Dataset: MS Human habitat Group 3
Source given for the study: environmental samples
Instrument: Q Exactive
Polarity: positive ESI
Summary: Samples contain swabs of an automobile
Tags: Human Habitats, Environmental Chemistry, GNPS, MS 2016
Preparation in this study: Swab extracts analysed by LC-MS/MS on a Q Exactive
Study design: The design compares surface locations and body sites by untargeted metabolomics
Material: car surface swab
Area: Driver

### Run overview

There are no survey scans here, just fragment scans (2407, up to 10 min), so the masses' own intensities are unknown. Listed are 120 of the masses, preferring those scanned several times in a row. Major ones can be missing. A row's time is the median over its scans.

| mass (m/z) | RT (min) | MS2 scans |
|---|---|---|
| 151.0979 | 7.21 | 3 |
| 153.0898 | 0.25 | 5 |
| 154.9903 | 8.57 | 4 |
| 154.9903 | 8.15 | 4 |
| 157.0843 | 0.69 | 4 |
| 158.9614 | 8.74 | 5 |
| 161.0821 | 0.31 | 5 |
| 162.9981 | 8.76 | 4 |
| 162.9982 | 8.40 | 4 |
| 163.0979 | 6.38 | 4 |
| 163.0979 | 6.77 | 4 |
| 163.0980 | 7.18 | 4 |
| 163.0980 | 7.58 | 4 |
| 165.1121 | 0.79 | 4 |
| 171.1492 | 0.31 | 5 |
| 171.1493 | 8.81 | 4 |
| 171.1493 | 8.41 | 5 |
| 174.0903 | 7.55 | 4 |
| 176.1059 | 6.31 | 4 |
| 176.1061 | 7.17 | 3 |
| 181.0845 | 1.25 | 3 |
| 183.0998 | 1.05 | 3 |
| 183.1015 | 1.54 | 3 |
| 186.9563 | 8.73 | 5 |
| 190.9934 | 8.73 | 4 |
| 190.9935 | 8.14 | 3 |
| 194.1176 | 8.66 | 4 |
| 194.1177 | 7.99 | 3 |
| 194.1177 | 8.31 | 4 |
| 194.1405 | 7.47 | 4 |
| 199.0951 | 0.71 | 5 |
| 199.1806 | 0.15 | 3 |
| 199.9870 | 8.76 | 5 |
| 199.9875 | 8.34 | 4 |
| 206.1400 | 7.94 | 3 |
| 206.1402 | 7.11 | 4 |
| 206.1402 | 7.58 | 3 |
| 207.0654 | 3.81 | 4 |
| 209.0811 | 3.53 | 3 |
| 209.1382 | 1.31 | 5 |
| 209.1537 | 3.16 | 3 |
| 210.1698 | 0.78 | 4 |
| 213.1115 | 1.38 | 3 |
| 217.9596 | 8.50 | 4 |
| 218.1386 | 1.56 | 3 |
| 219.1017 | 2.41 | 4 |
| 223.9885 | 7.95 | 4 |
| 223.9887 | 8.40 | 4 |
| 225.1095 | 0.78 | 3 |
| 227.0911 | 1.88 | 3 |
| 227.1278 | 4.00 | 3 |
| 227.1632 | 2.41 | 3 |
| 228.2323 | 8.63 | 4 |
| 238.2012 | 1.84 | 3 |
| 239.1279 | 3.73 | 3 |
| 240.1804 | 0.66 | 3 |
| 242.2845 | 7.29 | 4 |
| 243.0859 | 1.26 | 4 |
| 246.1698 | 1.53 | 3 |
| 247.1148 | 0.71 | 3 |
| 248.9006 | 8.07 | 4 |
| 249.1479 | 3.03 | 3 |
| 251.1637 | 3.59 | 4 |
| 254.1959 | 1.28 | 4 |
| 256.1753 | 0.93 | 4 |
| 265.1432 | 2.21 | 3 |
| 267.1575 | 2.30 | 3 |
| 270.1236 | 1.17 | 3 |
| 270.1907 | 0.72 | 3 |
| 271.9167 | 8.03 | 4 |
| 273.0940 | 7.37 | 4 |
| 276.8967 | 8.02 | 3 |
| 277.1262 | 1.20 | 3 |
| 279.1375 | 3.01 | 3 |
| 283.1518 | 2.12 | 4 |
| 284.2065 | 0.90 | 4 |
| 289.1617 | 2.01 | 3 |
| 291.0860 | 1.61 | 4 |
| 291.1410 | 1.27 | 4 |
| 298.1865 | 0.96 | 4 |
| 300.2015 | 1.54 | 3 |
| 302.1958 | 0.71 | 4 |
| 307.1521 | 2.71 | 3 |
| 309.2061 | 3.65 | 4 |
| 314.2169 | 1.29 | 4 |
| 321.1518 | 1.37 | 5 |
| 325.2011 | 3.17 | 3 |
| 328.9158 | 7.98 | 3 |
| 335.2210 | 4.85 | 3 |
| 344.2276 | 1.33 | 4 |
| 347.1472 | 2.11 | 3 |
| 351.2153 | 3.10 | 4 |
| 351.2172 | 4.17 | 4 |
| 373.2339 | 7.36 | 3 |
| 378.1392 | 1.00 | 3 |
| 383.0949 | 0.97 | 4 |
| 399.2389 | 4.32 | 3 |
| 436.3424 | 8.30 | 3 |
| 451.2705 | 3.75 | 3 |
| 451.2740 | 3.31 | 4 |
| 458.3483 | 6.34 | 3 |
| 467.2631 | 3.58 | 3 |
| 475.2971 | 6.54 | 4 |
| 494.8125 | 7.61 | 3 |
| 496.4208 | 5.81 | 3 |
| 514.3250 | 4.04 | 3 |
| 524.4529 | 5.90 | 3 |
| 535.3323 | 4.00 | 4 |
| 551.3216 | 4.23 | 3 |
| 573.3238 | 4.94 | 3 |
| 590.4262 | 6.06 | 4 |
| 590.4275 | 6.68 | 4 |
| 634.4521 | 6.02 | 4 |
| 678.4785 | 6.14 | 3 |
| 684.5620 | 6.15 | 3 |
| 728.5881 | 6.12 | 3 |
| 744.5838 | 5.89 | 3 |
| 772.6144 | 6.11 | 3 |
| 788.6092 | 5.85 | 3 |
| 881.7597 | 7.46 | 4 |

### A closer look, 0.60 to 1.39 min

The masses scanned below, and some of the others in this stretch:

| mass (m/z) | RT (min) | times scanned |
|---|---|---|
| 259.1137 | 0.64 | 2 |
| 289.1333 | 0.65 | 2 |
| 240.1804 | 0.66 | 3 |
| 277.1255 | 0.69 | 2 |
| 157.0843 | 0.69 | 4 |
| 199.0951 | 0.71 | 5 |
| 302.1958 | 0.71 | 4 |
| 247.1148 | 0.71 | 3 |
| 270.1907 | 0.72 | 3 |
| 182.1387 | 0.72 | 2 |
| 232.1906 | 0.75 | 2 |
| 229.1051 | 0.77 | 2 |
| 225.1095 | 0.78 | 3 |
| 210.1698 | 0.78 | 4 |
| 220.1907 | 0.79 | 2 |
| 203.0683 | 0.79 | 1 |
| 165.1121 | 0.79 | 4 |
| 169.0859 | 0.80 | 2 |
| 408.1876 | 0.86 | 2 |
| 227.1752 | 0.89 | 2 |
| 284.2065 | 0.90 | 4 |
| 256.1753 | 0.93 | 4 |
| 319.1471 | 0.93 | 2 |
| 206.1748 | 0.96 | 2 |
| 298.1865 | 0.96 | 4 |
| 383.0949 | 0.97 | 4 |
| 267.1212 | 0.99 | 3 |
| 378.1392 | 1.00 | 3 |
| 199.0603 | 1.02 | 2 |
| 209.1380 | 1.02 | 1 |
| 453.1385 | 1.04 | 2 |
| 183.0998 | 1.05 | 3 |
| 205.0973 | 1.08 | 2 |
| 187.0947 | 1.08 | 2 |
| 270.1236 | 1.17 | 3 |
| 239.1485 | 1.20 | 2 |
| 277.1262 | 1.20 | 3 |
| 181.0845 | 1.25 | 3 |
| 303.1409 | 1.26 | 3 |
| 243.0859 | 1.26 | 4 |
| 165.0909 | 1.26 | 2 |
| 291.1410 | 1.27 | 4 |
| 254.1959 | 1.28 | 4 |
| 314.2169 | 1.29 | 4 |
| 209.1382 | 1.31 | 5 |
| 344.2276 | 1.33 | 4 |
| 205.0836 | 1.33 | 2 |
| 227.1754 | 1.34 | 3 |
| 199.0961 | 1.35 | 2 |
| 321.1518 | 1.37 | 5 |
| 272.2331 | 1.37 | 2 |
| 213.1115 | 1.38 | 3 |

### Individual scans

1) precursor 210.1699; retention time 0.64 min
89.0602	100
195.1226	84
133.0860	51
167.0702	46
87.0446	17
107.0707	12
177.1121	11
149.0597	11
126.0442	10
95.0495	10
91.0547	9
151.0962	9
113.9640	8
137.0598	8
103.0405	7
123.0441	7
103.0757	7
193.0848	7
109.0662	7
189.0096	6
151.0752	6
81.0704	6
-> Ion formula probably C9H24NO4+.
Fragment ions:
- 81.0704 = C6H9+
- 87.0446 = C4H7O2+
- 89.0602 = C4H9O2+
- 91.0547 = C7H7+
- 95.0495 = C6H7O+
- 103.0757 = C5H11O2+
- 107.0707 = C4H11O3+ loss of C5H13NO
- 133.0860 = C6H13O3+
- 151.0962 = C6H15O4+ loss of C3H9N

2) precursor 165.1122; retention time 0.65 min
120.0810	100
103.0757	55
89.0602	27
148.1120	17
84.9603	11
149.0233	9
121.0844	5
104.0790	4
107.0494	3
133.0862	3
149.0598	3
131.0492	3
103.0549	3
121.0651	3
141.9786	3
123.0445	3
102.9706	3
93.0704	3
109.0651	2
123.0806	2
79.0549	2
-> Small ions: 120.0810 C8H10N+, 103.0757 C5H11O2+, 89.0602 C4H9O2+. Possible markers: 120.0810 (phenylalanine immonium), 89.0602 (polyethylene glycol unit). No formula scored well. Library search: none.

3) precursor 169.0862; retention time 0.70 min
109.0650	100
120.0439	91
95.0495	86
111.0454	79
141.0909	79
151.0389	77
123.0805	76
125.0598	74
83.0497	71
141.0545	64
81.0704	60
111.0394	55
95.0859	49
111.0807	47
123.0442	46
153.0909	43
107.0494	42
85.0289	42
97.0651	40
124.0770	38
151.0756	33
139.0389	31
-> Likely formula C9H12O3 ([M+H]+, ion C9H13O3+).
Fragment ions:
- 81.0704 = C6H9+ loss of C3H4O3
- 83.0497 = C5H7O+ loss of C4H6O2
- 85.0289 = C4H5O2+ loss of C5H8O
- 95.0495 = C6H7O+ loss of C3H6O2
- 95.0859 = C7H11+ loss of C2H2O3
- 97.0651 = C6H9O+ loss of C3H4O2
- 107.0494 = C7H7O+ loss of C2H6O2
- 109.0650 = C7H9O+ loss of C2H4O2
- 111.0807 = C7H11O+ loss of C2H2O2
- 123.0442 = C7H7O2+ loss of C2H6O
- 123.0805 = C8H11O+ loss of CH2O2
- 125.0598 = C7H9O2+ loss of C2H4O
- 139.0389 = C7H7O3+ loss of C2H6
- 141.0545 = C7H9O3+ loss of C2H4
- 141.0909 = C8H13O2+ loss of CO
- 151.0756 = C9H11O2+ loss of H2O

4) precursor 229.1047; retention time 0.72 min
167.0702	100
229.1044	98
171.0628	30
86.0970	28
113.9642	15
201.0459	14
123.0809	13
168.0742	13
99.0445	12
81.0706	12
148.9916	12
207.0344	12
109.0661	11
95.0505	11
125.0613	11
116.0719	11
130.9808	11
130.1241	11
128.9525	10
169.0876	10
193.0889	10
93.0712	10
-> Small ions: 86.0970 C5H12N+. Possible markers: 86.0970 (leucine or isoleucine immonium). No formula scored well. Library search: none.

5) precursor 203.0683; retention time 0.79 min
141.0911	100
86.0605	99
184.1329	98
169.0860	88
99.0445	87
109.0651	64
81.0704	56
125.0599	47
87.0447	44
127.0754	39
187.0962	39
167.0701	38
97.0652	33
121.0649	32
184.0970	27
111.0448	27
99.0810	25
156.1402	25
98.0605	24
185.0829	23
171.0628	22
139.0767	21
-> Ion formula probably C7H16KO4+. This ion alone may not settle the call. Some main peaks are unassigned, so the spectrum may be mixed.

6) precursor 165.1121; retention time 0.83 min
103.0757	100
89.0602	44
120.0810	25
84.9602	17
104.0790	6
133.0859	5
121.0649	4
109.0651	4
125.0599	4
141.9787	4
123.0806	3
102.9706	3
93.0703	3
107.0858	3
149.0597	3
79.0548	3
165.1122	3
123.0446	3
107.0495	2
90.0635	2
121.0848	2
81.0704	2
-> Formula candidates: C7H17O4+ 0.63. The first would be C7H16O4 as [M+H]+. Under C7H17O4+: assigned product ions: 133.0859 C6H13O3+, 103.0757 C5H11O2+, 89.0602 C4H9O2+. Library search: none.

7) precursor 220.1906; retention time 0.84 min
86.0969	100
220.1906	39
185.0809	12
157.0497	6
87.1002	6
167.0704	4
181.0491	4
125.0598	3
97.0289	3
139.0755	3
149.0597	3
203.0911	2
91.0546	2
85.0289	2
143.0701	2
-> Likely formula C11H25NO3 ([M+H]+, ion C11H26NO3+). This scan alone may not settle the call.
Fragment ions:
- 86.0969 = C5H12N+ loss of C6H14O3
- 220.1906 = C11H26NO3+ (precursor)

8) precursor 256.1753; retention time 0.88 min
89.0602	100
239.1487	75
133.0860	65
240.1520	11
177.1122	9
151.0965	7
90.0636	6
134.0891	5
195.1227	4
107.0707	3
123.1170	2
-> [M+NH4]+ of C10H22O6: pentaethylene glycol, OCCOCCOCCOCCOCCO.
Candidates for C10H22O6 [M+NH4]+, with the chance of each:
- pentaethylene glycol, OCCOCCOCCOCCOCCO (0.91)
- none of these (0.09)
Fragment ions:
- 89.0602 = C4H9O2+ (*CCOCCO)
- 133.0860 = C6H13O3+ (*CCOCCOCCO)
- 151.0965 = C6H15O4+ (*OCCOCCOCCO)
- 177.1122 = C8H17O4+ (*CCOCCOCCOCCO)
- 195.1227 = C8H19O5+ (*OCCOCCOCCOCCO)
- 239.1487 = C10H23O6+ loss of NH3

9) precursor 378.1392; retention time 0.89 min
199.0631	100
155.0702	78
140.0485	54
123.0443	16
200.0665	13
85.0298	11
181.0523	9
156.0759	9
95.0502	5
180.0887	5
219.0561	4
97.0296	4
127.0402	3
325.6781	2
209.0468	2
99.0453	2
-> The ion is C15H24NO10+. This ion alone may not settle the call.
Fragment ions:
- 95.0502 = C6H7O+
- 123.0443 = C7H7O2+
- 155.0702 = C8H11O3+
- 199.0631 = C12H9NO2+•

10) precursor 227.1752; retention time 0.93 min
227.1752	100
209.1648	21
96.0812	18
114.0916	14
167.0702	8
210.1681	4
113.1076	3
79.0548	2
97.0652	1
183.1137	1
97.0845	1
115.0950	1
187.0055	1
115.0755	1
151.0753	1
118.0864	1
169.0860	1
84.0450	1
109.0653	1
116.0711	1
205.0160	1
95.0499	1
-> The ion is C12H23N2O2+.
Fragment ions:
- 79.0548 = C6H7+ loss of C6H16N2O2
- 96.0812 = C6H10N+ loss of C6H13NO2
- 97.0652 = C6H9O+ loss of C6H14N2O
- 113.1076 = C6H13N2+ loss of C6H10O2
- 114.0916 = C6H12NO+ loss of C6H11NO
- 115.0755 = C6H11O2+ loss of C6H12N2
- 118.0864 = C5H12NO2+ loss of C7H11N
- 183.1137 = C9H15N2O2+ loss of C3H8
- 209.1648 = C12H21N2O+ loss of H2O
- 227.1752 = C12H23N2O2+ (precursor)

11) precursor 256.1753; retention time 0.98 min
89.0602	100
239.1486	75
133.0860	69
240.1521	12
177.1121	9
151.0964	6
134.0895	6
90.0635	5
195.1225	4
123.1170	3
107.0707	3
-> [M+NH4]+ of C10H22O6: pentaethylene glycol, OCCOCCOCCOCCOCCO. Class: Organooxygen compounds.
Candidates for C10H22O6 [M+NH4]+, with the chance of each:
- pentaethylene glycol, OCCOCCOCCOCCOCCO (0.91)
- none of these (0.09)
Fragment ions:
- 89.0602 = C4H9O2+ (*CCOCCO)
- 133.0860 = C6H13O3+ (*CCOCCOCCO)
- 151.0964 = C6H15O4+ (*OCCOCCOCCO)
- 177.1121 = C8H17O4+ (*CCOCCOCCOCCO)
- 195.1225 = C8H19O5+ (*OCCOCCOCCOCCO)
- 239.1486 = C10H23O6+ loss of NH3

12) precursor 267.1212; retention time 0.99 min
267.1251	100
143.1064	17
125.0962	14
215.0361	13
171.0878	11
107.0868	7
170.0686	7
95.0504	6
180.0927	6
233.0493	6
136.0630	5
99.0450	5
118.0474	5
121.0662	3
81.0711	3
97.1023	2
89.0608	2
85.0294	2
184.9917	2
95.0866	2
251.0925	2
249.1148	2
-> Small ions: 171.0878 C6H11N4O2+, 125.0962 C8H13O+. No formula scored well. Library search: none.

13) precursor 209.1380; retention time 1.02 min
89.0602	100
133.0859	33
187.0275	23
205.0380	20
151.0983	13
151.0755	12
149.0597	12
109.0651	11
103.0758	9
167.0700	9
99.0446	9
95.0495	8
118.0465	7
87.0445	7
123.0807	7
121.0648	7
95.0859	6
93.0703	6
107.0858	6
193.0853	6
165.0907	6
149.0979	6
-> Likely formula C9H20O5 ([M+H]+, ion C9H21O5+).
Candidates for C9H20O5 [M+H]+, with the chance of each:
- COCCOCCOCCOCCO (0.28)
- 3-[2-[2-(2-hydroxyethoxy)ethoxy]ethoxy]propan-1-ol, OCCCOCCOCCOCCO (in silico) (0.04)
- none of these (0.68)
Fragment ions:
- 87.0445 = C4H7O2+
- 89.0602 = C4H9O2+ loss of C5H12O3
- 93.0703 = C7H9+
- 95.0495 = C6H7O+
- 95.0859 = C7H11+
- 99.0446 = C5H7O2+
- 103.0758 = C5H11O2+ loss of C4H10O3
- 107.0858 = C8H11+
- 109.0651 = C7H9O+
- 121.0648 = C8H9O+
- 123.0807 = C8H11O+
- 133.0859 = C6H13O3+ loss of C3H8O2

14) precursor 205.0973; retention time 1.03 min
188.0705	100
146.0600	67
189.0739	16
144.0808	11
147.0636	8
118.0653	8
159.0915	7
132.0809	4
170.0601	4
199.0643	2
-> Neutral formula C11H12N2O2 ([M+H]+); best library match Tryptophan, SMILES C(=O)(O)C(N)Cc1c[nH]c2ccccc12. Alternative with the same formula: O=C(O)CNCc1c[nH]c2ccccc12.
Fragment ions:
- 118.0653 = C8H8N+ loss of C3H5NO2
- 132.0809 = C9H10N+ loss of C2H3NO2
- 144.0808 = C10H10N+ loss of CH3NO2
- 146.0600 = C9H8NO+ loss of C2H5NO
- 159.0915 = C10H11N2+ loss of CH2O2
- 170.0601 = C11H8NO+ loss of H2O + NH3
- 188.0705 = C11H10NO2+ loss of NH3

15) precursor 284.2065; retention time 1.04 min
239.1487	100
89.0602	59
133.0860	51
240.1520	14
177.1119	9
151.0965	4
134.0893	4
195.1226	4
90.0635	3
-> [M+NH4]+ of C12H26O6; best candidate, uncertain: 3,6,9,12,15-Pentaoxaheptadecan-1-ol, CCOCCOCCOCCOCCOCCO.
Candidates for C12H26O6 [M+NH4]+, with the chance of each:
- 3,6,9,12,15-Pentaoxaheptadecan-1-ol, CCOCCOCCOCCOCCOCCO (0.55)
- none of these (0.45)
Fragment ions:
- 89.0602 = C4H9O2+
- 133.0860 = C6H13O3+
- 151.0965 = C6H15O4+ loss of C6H15NO2
- 239.1487 = C10H23O6+ loss of C2H7N

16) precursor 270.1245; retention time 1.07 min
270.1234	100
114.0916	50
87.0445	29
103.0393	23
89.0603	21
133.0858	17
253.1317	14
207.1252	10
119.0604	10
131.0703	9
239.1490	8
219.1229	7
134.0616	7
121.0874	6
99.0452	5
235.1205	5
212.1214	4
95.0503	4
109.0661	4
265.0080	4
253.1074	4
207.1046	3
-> Ion formula probably C15H16N3O2+. This scan alone may not settle the call.

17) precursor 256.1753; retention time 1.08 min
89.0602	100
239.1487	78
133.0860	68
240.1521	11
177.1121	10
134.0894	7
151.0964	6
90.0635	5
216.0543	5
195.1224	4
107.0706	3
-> [M+NH4]+ of C10H22O6: pentaethylene glycol, OCCOCCOCCOCCOCCO.
Candidates for C10H22O6 [M+NH4]+, with the chance of each:
- pentaethylene glycol, OCCOCCOCCOCCOCCO (0.91)
- none of these (0.09)
Fragment ions:
- 89.0602 = C4H9O2+ (*CCOCCO)
- 133.0860 = C6H13O3+ (*CCOCCOCCO)
- 151.0964 = C6H15O4+ (*OCCOCCOCCO)
- 177.1121 = C8H17O4+ (*CCOCCOCCOCCO)
- 239.1487 = C10H23O6+ loss of NH3

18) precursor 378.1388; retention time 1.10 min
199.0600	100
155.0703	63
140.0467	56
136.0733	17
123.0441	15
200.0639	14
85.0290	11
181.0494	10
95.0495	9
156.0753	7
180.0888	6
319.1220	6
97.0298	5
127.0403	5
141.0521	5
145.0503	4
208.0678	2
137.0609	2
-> [M+NH4]+ of C15H20O10: Glucosyringic acid, COc1cc(C(=O)O)cc(OC)c1OC1OC(CO)C(O)C(O)C1O, or an isomer much like it.
Candidates for C15H20O10 [M+NH4]+, with the chance of each:
- Glucosyringic acid, COc1cc(C(=O)O)cc(OC)c1OC1OC(CO)C(O)C(O)C1O (0.40)
- Benzoic acid + 1O, 2MeO, O-Hex, COc1cc(C(=O)OC2OC(CO)C(O)C(O)C2O)cc(OC)c1O (0.12)
- none of these (0.48)
Fragment ions:
- 85.0290 = C4H5O2+
- 95.0495 = C6H7O+
- 123.0441 = C7H7O2+
- 140.0467 = C7H8O3+•
- 155.0703 = C8H11O3+
- 181.0494 = C9H9O4+ loss of C6H15NO6
- 199.0600 = C9H11O5+ loss of C6H13NO5

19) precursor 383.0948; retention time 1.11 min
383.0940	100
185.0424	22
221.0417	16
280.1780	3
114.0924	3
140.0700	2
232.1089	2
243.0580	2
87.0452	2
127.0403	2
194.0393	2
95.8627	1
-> Elutes with scan 18, and the two masses fit one molecule, C15H20O10, as [M+NH4]+ there and [M+Na]+ here. The ion is then C15H20NaO10+.
Candidates for C15H20O10 [M+Na]+, with the chance of each:
- COc1cc(C(=O)O)cc(CO)c1OC1OC(CO)C(O)C(O)C1O (0.09)
- Glucosyringic acid, COc1cc(C(=O)O)cc(OC)c1OC1OC(CO)C(O)C(O)C1O (0.07)
- COc1cc(C(=O)O)c(OC)cc1OC1OC(CO)C(O)C(O)C1O (in silico) (0.05)
- COc1cc(C(=O)OC2OC(CO)C(O)C(O)C2O)cc(O)c1OC (0.04)
- COc1c(OC2OC(CO)C(O)C(O)C2O)ccc(C(=O)O)c1OC (in silico) (0.03)
- none of these (0.72)
Fragment ions:
- 185.0424 = C6H10NaO5+ loss of C9H10O5
- 221.0417 = C9H10NaO5+ loss of C6H10O5
- 383.0940 = C15H20NaO10+ (precursor)

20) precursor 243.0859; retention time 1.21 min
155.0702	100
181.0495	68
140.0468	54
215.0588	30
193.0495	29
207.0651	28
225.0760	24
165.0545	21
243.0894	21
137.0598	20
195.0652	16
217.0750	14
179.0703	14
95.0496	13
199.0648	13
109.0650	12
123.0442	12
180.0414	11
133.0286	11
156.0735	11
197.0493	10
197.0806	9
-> Likely formula C11H14O6 ([M+H]+, ion C11H15O6+).
Candidates for C11H14O6 [M+H]+, with the chance of each:
- 2,3-dihydroxy-1-(4-hydroxy-3,5-dimethoxyphenyl)propan-1-one, COc1cc(C(=O)C(O)CO)cc(OC)c1O (0.48)
- methyl 2-hydroxy-2-(4-hydroxy-3,5-dimethoxyphenyl)acetate, COC(=O)C(O)c1cc(OC)c(O)c(OC)c1 (0.04)
- none of these (0.48)
Fragment ions:
- 95.0496 = C6H7O+ loss of C5H8O5
- 109.0650 = C7H9O+ loss of C4H6O5
- 123.0442 = C7H7O2+ loss of C4H8O4
- 133.0286 = C8H5O2+
- 137.0598 = C8H9O2+ loss of C3H6O4
- 140.0468 = C7H8O3+•
- 155.0702 = C8H11O3+ loss of C3H4O3
- 165.0545 = C9H9O3+ loss of C2H6O3
- 179.0703 = C10H11O3+ loss of CH2O2 + H2O
- 180.0414 = C9H8O4+•
- 181.0495 = C9H9O4+ loss of C2H6O2
- 193.0495 = C10H9O4+
- 195.0652 = C10H11O4+ loss of CH4O2
- 197.0806 = C10H13O4+ loss of CH2O2
- 207.0651 = C11H11O4+ loss of 2 H2O
- 225.0760 = C11H13O5+ loss of H2O
- 243.0894 = C11H15O6+ (precursor)

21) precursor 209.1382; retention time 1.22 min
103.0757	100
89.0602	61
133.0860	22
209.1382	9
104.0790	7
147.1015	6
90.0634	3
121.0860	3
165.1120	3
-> The ion is C9H21O5+. Class: Organooxygen compounds.
Fragment ions:
- 89.0602 = C4H9O2+ loss of C5H12O3
- 103.0757 = C5H11O2+ loss of C4H10O3
- 133.0860 = C6H13O3+ loss of C3H8O2
- 147.1015 = C7H15O3+ loss of C2H6O2
- 209.1382 = C9H21O5+ (precursor)

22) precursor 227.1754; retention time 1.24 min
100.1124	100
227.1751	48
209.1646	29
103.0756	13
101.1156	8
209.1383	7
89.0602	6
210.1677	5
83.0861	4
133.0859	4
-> The ion is C12H23N2O2+.
Fragment ions:
- 83.0861 = C6H11+ loss of C6H12N2O2
- 100.1124 = C6H14N+ loss of C6H9NO2
- 103.0756 = C5H11O2+ loss of C7H12N2
- 209.1646 = C12H21N2O+ loss of H2O
- 227.1751 = C12H23N2O2+ (precursor)

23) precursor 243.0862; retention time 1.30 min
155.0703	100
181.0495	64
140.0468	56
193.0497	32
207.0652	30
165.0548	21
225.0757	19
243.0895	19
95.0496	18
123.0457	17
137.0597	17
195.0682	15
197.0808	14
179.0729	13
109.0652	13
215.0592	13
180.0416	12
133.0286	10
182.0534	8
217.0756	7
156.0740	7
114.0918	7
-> Likely formula C11H14O6 ([M+H]+, ion C11H15O6+). Class: Organooxygen compounds.
Candidates for C11H14O6 [M+H]+, with the chance of each:
- 2,3-dihydroxy-1-(4-hydroxy-3,5-dimethoxyphenyl)propan-1-one, COc1cc(C(=O)C(O)CO)cc(OC)c1O (0.48)
- methyl 2-hydroxy-2-(4-hydroxy-3,5-dimethoxyphenyl)acetate, COC(=O)C(O)c1cc(OC)c(O)c(OC)c1 (0.04)
- none of these (0.48)
Fragment ions:
- 95.0496 = C6H7O+ loss of C5H8O5
- 109.0652 = C7H9O+ loss of C4H6O5
- 133.0286 = C8H5O2+
- 137.0597 = C8H9O2+ loss of C3H6O4
- 140.0468 = C7H8O3+•
- 155.0703 = C8H11O3+ loss of C3H4O3
- 165.0548 = C9H9O3+ loss of C2H6O3
- 180.0416 = C9H8O4+•
- 181.0495 = C9H9O4+ loss of C2H6O2
- 193.0497 = C10H9O4+
- 197.0808 = C10H13O4+ loss of CH2O2
- 207.0652 = C11H11O4+ loss of 2 H2O
- 225.0757 = C11H13O5+ loss of H2O

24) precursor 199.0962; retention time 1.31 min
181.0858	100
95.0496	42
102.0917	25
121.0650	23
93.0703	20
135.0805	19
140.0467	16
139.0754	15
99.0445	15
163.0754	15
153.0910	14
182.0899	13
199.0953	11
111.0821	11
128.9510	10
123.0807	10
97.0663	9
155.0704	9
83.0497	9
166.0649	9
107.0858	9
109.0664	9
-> The ion is C10H15O4+.
Fragment ions:
- 83.0497 = C5H7O+ loss of C5H8O3
- 93.0703 = C7H9+ loss of C3H6O4
- 95.0496 = C6H7O+ loss of C4H8O3
- 99.0445 = C5H7O2+ loss of C5H8O2
- 107.0858 = C8H11+ loss of C2H4O4
- 121.0650 = C8H9O+ loss of C2H6O3
- 123.0807 = C8H11O+ loss of C2H4O3
- 139.0754 = C8H11O2+ loss of C2H4O2
- 140.0467 = C7H8O3+•
- 153.0910 = C9H13O2+ loss of CH2O2
- 155.0704 = C8H11O3+ loss of C2H4O
- 163.0754 = C10H11O2+ loss of 2 H2O
- 181.0858 = C10H13O3+ loss of H2O
- 199.0953 = C10H15O4+ (precursor)

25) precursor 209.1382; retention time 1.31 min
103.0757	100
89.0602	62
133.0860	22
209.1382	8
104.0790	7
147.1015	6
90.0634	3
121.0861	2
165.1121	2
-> The ion is C9H21O5+.
Fragment ions:
- 89.0602 = C4H9O2+ loss of C5H12O3
- 103.0757 = C5H11O2+ loss of C4H10O3
- 133.0860 = C6H13O3+ loss of C3H8O2
- 147.1015 = C7H15O3+ loss of C2H6O2
- 209.1382 = C9H21O5+ (precursor)

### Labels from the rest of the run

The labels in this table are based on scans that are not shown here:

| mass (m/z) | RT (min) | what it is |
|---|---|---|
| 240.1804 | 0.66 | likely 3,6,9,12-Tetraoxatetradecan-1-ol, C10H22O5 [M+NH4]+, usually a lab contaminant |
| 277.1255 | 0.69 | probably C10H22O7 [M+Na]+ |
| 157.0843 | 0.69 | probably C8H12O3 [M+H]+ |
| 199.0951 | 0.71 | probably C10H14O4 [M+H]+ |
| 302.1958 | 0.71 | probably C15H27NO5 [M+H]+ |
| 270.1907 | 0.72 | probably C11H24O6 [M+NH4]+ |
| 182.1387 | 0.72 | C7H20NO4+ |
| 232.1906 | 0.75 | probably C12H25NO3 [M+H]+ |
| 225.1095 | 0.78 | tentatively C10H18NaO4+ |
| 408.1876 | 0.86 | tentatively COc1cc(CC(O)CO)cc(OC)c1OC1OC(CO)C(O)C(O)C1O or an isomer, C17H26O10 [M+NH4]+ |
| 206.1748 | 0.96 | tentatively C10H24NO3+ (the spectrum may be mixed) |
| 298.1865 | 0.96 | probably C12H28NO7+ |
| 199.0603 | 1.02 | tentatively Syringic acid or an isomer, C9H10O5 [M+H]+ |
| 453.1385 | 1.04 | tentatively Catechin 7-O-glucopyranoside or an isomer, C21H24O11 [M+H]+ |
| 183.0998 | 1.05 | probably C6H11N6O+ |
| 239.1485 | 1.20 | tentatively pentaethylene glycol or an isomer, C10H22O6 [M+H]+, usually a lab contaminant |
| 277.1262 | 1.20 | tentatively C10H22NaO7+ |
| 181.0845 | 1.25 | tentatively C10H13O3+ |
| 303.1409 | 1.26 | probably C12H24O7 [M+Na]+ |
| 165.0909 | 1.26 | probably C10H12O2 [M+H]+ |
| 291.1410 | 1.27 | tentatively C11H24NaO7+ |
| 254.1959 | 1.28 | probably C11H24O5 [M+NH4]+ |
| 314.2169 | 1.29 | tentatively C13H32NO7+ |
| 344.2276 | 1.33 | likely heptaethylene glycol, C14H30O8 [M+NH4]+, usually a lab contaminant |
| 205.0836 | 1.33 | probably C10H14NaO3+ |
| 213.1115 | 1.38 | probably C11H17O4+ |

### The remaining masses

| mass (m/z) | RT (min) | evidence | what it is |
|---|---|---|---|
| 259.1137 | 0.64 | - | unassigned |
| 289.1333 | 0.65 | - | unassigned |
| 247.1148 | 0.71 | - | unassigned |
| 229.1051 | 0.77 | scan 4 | unassigned |
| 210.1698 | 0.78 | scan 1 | tentatively C9H24NO4+ |
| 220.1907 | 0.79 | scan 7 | probably C11H25NO3 [M+H]+ |
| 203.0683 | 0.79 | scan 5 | tentatively C7H16KO4+ (the spectrum may be mixed) |
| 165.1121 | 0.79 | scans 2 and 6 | unassigned |
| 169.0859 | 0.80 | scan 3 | probably C9H12O3 [M+H]+ |
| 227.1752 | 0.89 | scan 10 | C12H23N2O2+ |
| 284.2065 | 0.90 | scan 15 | tentatively 3,6,9,12,15-Pentaoxaheptadecan-1-ol, C12H26O6 [M+NH4]+, usually a lab contaminant |
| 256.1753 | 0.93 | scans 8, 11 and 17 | pentaethylene glycol, C10H22O6 [M+NH4]+, usually a lab contaminant |
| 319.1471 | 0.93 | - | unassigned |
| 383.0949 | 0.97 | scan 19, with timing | probably [M+Na]+ of the molecule that gives 378.1392 (Glucosyringic acid or an isomer) |
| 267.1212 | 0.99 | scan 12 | unassigned |
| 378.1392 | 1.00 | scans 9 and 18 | Glucosyringic acid or an isomer, C15H20O10 [M+NH4]+ |
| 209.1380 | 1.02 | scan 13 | probably C9H20O5 [M+H]+ |
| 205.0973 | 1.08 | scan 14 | putatively Tryptophan or an isomer, C11H12N2O2 [M+H]+ |
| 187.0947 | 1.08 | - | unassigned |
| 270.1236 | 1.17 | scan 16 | tentatively C15H16N3O2+ |
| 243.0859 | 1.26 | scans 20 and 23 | probably C11H14O6 [M+H]+ |
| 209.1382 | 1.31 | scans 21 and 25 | C9H21O5+ |
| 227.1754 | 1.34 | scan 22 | C12H23N2O2+ |
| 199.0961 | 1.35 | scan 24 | C10H15O4+ |
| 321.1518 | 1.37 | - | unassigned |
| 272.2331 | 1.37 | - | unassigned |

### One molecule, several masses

- At 1.00 min, 2 masses probably come from one molecule, Glucosyringic acid or an isomer (C15H20O10): 378.1392 [M+NH4]+ and 383.0949 [M+Na]+.